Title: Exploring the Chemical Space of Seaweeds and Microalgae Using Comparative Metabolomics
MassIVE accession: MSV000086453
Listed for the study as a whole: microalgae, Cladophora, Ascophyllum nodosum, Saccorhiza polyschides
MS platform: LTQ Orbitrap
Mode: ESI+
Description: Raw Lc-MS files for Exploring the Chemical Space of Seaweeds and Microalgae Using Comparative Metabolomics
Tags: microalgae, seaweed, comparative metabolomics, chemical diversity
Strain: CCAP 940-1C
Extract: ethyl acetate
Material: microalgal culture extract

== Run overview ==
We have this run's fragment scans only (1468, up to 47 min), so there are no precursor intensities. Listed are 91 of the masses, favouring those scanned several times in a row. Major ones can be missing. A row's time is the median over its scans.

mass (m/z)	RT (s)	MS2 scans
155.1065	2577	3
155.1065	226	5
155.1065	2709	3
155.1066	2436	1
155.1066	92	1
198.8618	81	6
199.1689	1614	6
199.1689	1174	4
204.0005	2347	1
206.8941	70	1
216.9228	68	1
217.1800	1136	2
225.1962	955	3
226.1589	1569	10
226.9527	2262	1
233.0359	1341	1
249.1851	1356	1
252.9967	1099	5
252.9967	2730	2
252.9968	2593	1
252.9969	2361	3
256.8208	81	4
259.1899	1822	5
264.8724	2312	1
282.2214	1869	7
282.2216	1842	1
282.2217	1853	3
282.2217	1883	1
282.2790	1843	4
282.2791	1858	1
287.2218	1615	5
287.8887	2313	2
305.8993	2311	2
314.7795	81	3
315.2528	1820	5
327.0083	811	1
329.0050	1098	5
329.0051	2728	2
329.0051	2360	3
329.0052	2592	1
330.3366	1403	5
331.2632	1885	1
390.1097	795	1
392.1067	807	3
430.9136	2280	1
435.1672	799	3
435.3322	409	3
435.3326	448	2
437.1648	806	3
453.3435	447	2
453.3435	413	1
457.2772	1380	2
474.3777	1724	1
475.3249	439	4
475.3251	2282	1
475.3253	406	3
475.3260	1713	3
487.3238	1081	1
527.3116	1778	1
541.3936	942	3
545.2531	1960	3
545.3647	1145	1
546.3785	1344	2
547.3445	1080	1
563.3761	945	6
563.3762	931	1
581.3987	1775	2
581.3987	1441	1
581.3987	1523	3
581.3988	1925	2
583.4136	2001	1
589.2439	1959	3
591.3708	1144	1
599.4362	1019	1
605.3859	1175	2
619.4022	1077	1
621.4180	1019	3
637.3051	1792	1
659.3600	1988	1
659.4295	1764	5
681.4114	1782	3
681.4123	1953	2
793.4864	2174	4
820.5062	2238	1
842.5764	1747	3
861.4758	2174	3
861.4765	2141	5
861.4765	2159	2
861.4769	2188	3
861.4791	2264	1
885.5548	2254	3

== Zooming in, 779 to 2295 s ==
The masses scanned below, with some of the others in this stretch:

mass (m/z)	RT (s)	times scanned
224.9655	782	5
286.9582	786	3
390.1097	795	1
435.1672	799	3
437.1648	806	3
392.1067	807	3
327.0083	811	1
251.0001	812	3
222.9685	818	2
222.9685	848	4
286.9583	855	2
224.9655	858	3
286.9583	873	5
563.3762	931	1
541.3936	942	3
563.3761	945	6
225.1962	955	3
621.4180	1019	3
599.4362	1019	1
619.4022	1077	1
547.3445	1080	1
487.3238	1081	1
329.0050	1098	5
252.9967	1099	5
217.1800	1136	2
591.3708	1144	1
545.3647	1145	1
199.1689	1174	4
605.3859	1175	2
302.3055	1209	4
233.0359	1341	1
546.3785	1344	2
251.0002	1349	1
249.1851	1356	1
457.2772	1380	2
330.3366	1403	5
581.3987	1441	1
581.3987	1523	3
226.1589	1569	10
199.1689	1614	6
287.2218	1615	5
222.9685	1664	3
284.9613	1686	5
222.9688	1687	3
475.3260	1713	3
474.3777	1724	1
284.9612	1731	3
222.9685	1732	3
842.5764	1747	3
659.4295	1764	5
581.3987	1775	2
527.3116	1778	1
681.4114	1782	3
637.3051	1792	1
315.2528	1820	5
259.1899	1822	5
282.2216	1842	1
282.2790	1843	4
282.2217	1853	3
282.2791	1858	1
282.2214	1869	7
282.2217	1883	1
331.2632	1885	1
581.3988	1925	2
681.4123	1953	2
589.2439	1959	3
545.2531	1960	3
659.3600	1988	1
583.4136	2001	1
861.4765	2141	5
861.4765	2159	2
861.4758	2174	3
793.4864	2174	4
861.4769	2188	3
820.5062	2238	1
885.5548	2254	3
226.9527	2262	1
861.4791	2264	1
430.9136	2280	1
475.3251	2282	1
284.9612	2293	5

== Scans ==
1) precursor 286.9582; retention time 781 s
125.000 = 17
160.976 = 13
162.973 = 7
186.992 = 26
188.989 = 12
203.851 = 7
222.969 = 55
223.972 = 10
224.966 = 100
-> Composition C6H13Cl3O4P+; not identified further. What was isolated is the M+2 isotope of that ion.

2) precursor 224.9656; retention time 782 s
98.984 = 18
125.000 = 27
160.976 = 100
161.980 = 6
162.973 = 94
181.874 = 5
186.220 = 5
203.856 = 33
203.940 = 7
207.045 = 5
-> Likely inorganic or metal-containing ion. Estimated probability 0.80.

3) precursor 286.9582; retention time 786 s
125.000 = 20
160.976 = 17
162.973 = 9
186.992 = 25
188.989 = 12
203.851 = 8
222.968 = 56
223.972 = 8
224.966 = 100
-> Tentative composition C6H13Cl3O4P+. What was isolated is the M+2 isotope of that ion. Estimated probability 0.89.

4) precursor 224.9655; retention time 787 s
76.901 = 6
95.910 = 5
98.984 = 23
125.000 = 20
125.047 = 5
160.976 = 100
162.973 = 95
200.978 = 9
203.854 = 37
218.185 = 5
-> Likely inorganic or metal-containing ion. Estimated probability 0.80.

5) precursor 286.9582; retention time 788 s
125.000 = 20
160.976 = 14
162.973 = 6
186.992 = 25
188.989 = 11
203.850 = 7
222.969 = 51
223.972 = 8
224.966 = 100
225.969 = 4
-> Likely inorganic or metal-containing ion. Estimated probability 0.80.

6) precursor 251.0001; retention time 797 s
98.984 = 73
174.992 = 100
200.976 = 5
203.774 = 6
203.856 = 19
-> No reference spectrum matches. Formula candidates: C5H8N4O4PS+, score 0.13.

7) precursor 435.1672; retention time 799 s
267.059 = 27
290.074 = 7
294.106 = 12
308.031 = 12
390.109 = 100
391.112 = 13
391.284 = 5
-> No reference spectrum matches. Formula candidates: C18H28N4NaO5S+, score 0.09. Losses from the precursor: C2H7N to 390.109.

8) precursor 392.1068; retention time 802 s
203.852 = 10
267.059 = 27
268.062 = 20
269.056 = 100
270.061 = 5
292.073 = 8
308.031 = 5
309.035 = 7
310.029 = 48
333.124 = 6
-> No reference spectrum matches. Formula candidates: C15H19N3NaO8+, score 0.15.

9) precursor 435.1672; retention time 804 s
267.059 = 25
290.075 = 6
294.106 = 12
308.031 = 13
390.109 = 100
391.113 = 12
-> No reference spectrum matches. Formula candidates: C18H28N4NaO5S+, score 0.13. Losses from the precursor: C2H7N to 390.109.

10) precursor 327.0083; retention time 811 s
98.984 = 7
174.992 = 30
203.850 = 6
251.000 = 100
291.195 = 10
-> Ion C9H19Cl3O4P+, likely [M+H]+ of C9H18Cl3O4P; structure open.

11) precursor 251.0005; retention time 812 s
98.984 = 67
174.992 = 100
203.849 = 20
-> Composition C6H14Cl2O4P+; not identified further. May be an in-source fragment.

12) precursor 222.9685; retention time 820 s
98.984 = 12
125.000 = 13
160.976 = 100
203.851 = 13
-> Tentative composition C4H10Cl2O4P+. May be an in-source fragment. Estimated probability 0.71.

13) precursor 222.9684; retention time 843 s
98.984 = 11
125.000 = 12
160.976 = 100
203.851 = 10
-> Tentative composition C4H10Cl2O4P+. May be an in-source fragment. Estimated probability 0.71.

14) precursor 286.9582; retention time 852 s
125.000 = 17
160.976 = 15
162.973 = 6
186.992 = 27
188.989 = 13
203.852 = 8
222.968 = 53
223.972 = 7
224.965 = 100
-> Tentative composition C6H13Cl3O4P+. What was isolated is the M+2 isotope of that ion.

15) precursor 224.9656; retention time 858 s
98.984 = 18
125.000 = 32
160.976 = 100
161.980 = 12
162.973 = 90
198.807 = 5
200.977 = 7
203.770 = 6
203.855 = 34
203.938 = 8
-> Likely inorganic or metal-containing ion. Estimated probability 0.80.

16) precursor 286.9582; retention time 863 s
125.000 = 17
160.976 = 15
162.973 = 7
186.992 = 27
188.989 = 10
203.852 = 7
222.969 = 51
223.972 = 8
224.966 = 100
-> Composition C6H13Cl3O4P+; not identified further. What was isolated is the M+2 isotope of that ion. Estimated probability 0.91.

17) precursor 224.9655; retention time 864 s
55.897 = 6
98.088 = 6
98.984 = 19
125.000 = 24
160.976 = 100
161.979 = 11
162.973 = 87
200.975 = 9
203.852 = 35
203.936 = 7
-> Likely inorganic or metal-containing ion. Estimated probability 0.80.

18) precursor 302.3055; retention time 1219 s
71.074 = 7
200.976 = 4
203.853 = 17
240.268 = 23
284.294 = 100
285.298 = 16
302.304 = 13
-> Composition C18H40NO2+; not identified further. A better scan would help confirm this. Estimated probability 0.98.

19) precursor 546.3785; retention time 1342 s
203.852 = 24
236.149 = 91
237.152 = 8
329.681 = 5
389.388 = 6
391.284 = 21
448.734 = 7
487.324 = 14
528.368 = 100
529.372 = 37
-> Likely the lipid LDGTS 22:6 (C32H51NO6, [M+H]+). Estimated probability 0.75.

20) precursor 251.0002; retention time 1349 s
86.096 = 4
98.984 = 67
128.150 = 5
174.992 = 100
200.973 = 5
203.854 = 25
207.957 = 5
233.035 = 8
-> Tentative composition C6H14Cl2O4P+.

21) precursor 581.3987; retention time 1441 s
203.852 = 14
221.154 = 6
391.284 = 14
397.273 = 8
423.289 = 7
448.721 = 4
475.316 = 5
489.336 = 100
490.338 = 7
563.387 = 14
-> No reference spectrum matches. Formula candidates: C32H57N2O5S+, score 0.16. Losses from the precursor: H2O to 563.387.

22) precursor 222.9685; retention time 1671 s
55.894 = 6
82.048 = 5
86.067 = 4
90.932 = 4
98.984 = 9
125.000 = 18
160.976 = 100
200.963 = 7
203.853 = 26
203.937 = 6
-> Composition C4H10Cl2O4P+; not identified further. May be an in-source fragment. Estimated probability 0.95.

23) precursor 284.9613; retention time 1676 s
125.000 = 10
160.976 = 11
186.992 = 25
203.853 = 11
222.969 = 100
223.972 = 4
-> Putatively Tris(2-chloroethyl) phosphate (C6H12Cl3O4P, [M+H]+): O=P(OCCCl)(OCCCl)OCCCl

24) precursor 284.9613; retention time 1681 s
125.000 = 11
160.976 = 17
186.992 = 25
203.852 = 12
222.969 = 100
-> Putatively Tris(2-chloroethyl) phosphate (C6H12Cl3O4P, [M+H]+): O=P(OCCCl)(OCCCl)OCCCl

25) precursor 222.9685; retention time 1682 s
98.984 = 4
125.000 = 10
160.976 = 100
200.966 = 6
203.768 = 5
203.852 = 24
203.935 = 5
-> Composition C4H10Cl2O4P+; not identified further. May be an in-source fragment. Estimated probability 0.95.

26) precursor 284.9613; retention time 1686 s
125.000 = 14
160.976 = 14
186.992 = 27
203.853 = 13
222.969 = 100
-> [M+H]+ of Tris(2-chloroethyl) phosphate (C6H12Cl3O4P); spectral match. O=P(OCCCl)(OCCCl)OCCCl

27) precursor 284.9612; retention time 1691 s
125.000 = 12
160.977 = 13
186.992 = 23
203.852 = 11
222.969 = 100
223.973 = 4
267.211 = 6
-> Putatively Tris(2-chloroethyl) phosphate (C6H12Cl3O4P, [M+H]+): O=P(OCCCl)(OCCCl)OCCCl

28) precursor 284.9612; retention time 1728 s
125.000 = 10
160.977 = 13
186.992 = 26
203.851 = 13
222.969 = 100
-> [M+H]+ of Tris(2-chloroethyl) phosphate (C6H12Cl3O4P); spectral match. O=P(OCCCl)(OCCCl)OCCCl

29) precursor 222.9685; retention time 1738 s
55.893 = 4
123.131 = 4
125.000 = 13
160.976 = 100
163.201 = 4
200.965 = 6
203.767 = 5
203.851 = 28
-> Composition C4H10Cl2O4P+; not identified further. May be an in-source fragment. Estimated probability 0.95.

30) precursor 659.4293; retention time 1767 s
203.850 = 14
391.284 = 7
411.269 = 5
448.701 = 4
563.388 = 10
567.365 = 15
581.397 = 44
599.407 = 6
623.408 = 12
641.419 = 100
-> Fucoxanthin, CC(=O)OC1CC(C)(C)C(=C=CC(C)=CC=CC(C)=CC=CC=C(C)C=CC=C(C)C(=O)CC23OC2(C)CC(O)CC3(C)C)C(C)(O)C1; C42H58O6, [M+H]+. No standard was run. Estimated probability 0.91.
Structure candidates for C42H58O6 [M+H]+, most likely first: Fucoxanthin, CC(=O)OC1CC(C)(C)C(=C=CC(C)=CC=CC(C)=CC=CC=C(C)C=CC=C(C)C(=O)CC23OC2(C)CC(O)CC3(C)C)C(C)(O)C1 (0.91); something else (0.09)

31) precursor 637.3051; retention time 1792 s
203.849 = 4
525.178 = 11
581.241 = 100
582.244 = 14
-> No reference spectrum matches. Formula candidates: C27H50NaO15+, score 0.57; C33H49O10S+, score 0.10. The first would be C27H50O15 as [M+Na]+. Losses from the precursor: C4H8 to 581.241.

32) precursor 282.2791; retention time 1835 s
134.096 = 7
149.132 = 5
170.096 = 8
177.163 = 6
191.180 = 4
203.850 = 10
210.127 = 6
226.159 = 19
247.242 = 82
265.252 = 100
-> Composition C18H36NO+; not identified further. Estimated probability 1.00.

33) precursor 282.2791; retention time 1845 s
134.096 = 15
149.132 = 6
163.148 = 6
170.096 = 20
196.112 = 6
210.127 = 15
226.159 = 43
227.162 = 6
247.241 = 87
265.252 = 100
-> Composition C18H36NO+; not identified further. Estimated probability 1.00.

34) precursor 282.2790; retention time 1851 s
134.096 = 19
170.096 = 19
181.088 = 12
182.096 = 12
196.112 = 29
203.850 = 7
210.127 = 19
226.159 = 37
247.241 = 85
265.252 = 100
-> Composition C18H36NO+; not identified further. Estimated probability 1.00.

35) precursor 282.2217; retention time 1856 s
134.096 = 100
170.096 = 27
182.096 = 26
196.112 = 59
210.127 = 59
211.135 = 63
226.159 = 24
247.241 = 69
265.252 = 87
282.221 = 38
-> Ion C20H28N+, likely [M+H]+ of C20H27N; structure open. Estimated probability 0.94.

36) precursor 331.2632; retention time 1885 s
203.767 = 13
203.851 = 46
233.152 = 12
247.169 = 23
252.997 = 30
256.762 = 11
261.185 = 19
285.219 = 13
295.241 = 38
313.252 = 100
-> Ion C22H35O2+, likely [M+H]+ of C22H34O2; structure open. Estimated probability 0.89.
Structure candidates for C22H34O2 [M+H]+, most likely first: CC12CCC(O)CC1CCC1C2CCC23C(=O)CCCC2CCC13 (0.35); CC12CCC(O)CC1CCC1C2CCC23CC(=O)CCC2CCC13 (0.22); CC12CCC(O)CC1CCC1C2CCC23CCCC(=O)C2CCC13 (0.13); CC12CCC(O)CC1CCC1C2CCC23CCC(=O)CC2CCC13 (0.13); something else (0.17)

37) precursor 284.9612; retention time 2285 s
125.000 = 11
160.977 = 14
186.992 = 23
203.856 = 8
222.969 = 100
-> Putatively Tris(2-chloroethyl) phosphate (C6H12Cl3O4P, [M+H]+): O=P(OCCCl)(OCCCl)OCCCl

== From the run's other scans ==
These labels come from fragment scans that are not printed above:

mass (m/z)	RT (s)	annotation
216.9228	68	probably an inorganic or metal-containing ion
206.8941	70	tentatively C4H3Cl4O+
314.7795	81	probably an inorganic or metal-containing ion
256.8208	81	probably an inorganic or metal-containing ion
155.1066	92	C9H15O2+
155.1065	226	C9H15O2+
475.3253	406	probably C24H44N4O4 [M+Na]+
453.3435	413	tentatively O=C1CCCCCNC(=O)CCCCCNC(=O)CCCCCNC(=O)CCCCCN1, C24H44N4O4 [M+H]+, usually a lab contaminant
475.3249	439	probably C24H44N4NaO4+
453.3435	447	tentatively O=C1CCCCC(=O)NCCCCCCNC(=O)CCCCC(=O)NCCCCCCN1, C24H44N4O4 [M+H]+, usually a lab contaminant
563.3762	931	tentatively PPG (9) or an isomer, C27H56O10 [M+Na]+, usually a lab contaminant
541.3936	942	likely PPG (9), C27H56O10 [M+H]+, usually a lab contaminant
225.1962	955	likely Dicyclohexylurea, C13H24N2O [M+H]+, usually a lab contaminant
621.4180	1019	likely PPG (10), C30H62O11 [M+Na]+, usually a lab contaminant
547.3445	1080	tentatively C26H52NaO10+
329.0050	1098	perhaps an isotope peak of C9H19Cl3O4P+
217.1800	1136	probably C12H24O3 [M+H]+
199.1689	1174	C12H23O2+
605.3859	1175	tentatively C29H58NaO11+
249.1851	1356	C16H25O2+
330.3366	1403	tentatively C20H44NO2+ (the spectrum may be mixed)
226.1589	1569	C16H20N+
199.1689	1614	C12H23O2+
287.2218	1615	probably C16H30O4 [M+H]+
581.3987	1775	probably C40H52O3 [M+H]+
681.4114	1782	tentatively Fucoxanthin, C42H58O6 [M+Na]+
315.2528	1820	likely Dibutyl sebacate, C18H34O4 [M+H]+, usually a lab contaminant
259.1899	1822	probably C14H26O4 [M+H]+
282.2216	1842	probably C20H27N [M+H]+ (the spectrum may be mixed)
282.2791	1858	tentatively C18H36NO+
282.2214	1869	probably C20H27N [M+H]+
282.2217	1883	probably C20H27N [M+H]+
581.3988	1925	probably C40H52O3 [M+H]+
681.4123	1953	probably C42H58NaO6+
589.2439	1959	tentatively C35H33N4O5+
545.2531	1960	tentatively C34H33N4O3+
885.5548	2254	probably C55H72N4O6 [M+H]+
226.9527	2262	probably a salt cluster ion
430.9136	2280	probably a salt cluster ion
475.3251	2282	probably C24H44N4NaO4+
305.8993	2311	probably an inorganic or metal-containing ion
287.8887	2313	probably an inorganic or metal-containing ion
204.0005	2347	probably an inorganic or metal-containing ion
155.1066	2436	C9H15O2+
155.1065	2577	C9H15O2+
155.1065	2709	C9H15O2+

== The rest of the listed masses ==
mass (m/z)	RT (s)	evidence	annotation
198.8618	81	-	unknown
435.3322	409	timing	probably [M+H-H2O]+ of the molecule that gives 453.3435 (tentatively O=C1CCCCCNC(=O)CCCCCNC(=O)CCCCCNC(=O)CCCCCN1), usually a lab contaminant
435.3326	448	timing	probably [M+H-H2O]+ of the molecule that gives 453.3435 (tentatively O=C1CCCCC(=O)NCCCCCCNC(=O)CCCCC(=O)NCCCCCCN1), usually a lab contaminant
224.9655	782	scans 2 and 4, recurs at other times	probably an inorganic or metal-containing ion (perhaps background, or a peak's tail)
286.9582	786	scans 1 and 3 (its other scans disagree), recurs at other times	perhaps an isotope peak of C6H13Cl3O4P+ (perhaps background, or a peak's tail)
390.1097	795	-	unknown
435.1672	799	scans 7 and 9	unknown
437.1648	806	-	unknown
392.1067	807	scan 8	unknown
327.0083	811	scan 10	probably C9H18Cl3O4P [M+H]+
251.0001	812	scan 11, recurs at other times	probably C6H14Cl2O4P+ (perhaps background, or a peak's tail)
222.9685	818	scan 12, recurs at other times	tentatively C4H10Cl2O4P+ (perhaps background, or a peak's tail)
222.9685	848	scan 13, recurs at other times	tentatively C4H10Cl2O4P+ (perhaps background, or a peak's tail)
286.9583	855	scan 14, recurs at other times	perhaps an isotope peak of C6H13Cl3O4P+ (perhaps background, or a peak's tail)
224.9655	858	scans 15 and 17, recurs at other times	probably an inorganic or metal-containing ion (perhaps background, or a peak's tail)
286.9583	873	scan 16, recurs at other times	perhaps an isotope peak of C6H13Cl3O4P+ (perhaps background, or a peak's tail)
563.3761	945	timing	probably [M+Na]+ of the molecule that gives 541.3936 (likely PPG (9)), usually a lab contaminant
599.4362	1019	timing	probably [M+H]+ of the molecule that gives 621.4180 (likely PPG (10)), usually a lab contaminant
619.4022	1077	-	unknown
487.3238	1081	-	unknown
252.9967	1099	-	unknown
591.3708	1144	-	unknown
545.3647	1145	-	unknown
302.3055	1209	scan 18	probably C18H40NO2+
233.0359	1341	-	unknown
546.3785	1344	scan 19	likely LDGTS 22:6, C32H51NO6 [M+H]+
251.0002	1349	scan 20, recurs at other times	tentatively C6H14Cl2O4P+ (perhaps background, or a peak's tail)
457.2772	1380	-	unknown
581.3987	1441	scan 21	unknown
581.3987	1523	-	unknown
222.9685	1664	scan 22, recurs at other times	probably C4H10Cl2O4P+ (perhaps background, or a peak's tail)
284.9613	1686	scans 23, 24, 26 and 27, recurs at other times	putatively Tris(2-chloroethyl) phosphate, C6H12Cl3O4P [M+H]+, usually a lab contaminant (perhaps background, or a peak's tail)
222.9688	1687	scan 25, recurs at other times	probably C4H10Cl2O4P+ (perhaps background, or a peak's tail)
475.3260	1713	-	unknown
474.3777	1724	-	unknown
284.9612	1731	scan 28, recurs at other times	putatively Tris(2-chloroethyl) phosphate, C6H12Cl3O4P [M+H]+, usually a lab contaminant (perhaps background, or a peak's tail)
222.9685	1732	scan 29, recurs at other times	probably C4H10Cl2O4P+ (perhaps background, or a peak's tail)
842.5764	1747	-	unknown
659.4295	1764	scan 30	Fucoxanthin, C42H58O6 [M+H]+
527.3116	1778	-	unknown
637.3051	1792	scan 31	unknown
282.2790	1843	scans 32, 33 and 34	C18H36NO+
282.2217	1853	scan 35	probably C20H27N [M+H]+
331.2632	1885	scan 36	probably C22H34O2 [M+H]+
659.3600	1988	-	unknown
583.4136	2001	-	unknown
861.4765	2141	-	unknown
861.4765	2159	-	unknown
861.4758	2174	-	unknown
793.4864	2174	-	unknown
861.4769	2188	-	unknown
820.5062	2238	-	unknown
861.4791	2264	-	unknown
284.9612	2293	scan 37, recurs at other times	putatively Tris(2-chloroethyl) phosphate, C6H12Cl3O4P [M+H]+, usually a lab contaminant (perhaps background, or a peak's tail)
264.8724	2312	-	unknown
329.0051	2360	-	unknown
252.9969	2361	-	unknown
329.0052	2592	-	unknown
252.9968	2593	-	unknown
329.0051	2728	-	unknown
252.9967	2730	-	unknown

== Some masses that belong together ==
- At 413 s, 2 masses probably come from one molecule, tentatively O=C1CCCCCNC(=O)CCCCCNC(=O)CCCCCNC(=O)CCCCCN1 (C24H44N4O4), usually a lab contaminant: 453.3435 [M+H]+ and 435.3322 [M+H-H2O]+.
- At 447 s, 2 masses probably come from one molecule, tentatively O=C1CCCCC(=O)NCCCCCCNC(=O)CCCCC(=O)NCCCCCCN1 (C24H44N4O4), usually a lab contaminant: 453.3435 [M+H]+ and 435.3326 [M+H-H2O]+.
- At 942 s, 2 masses probably come from one molecule, likely PPG (9) (C27H56O10), usually a lab contaminant: 541.3936 [M+H]+ and 563.3761 [M+Na]+.
- At 1019 s, 2 masses probably come from one molecule, likely PPG (10) (C30H62O11), usually a lab contaminant: 621.4180 [M+Na]+ and 599.4362 [M+H]+.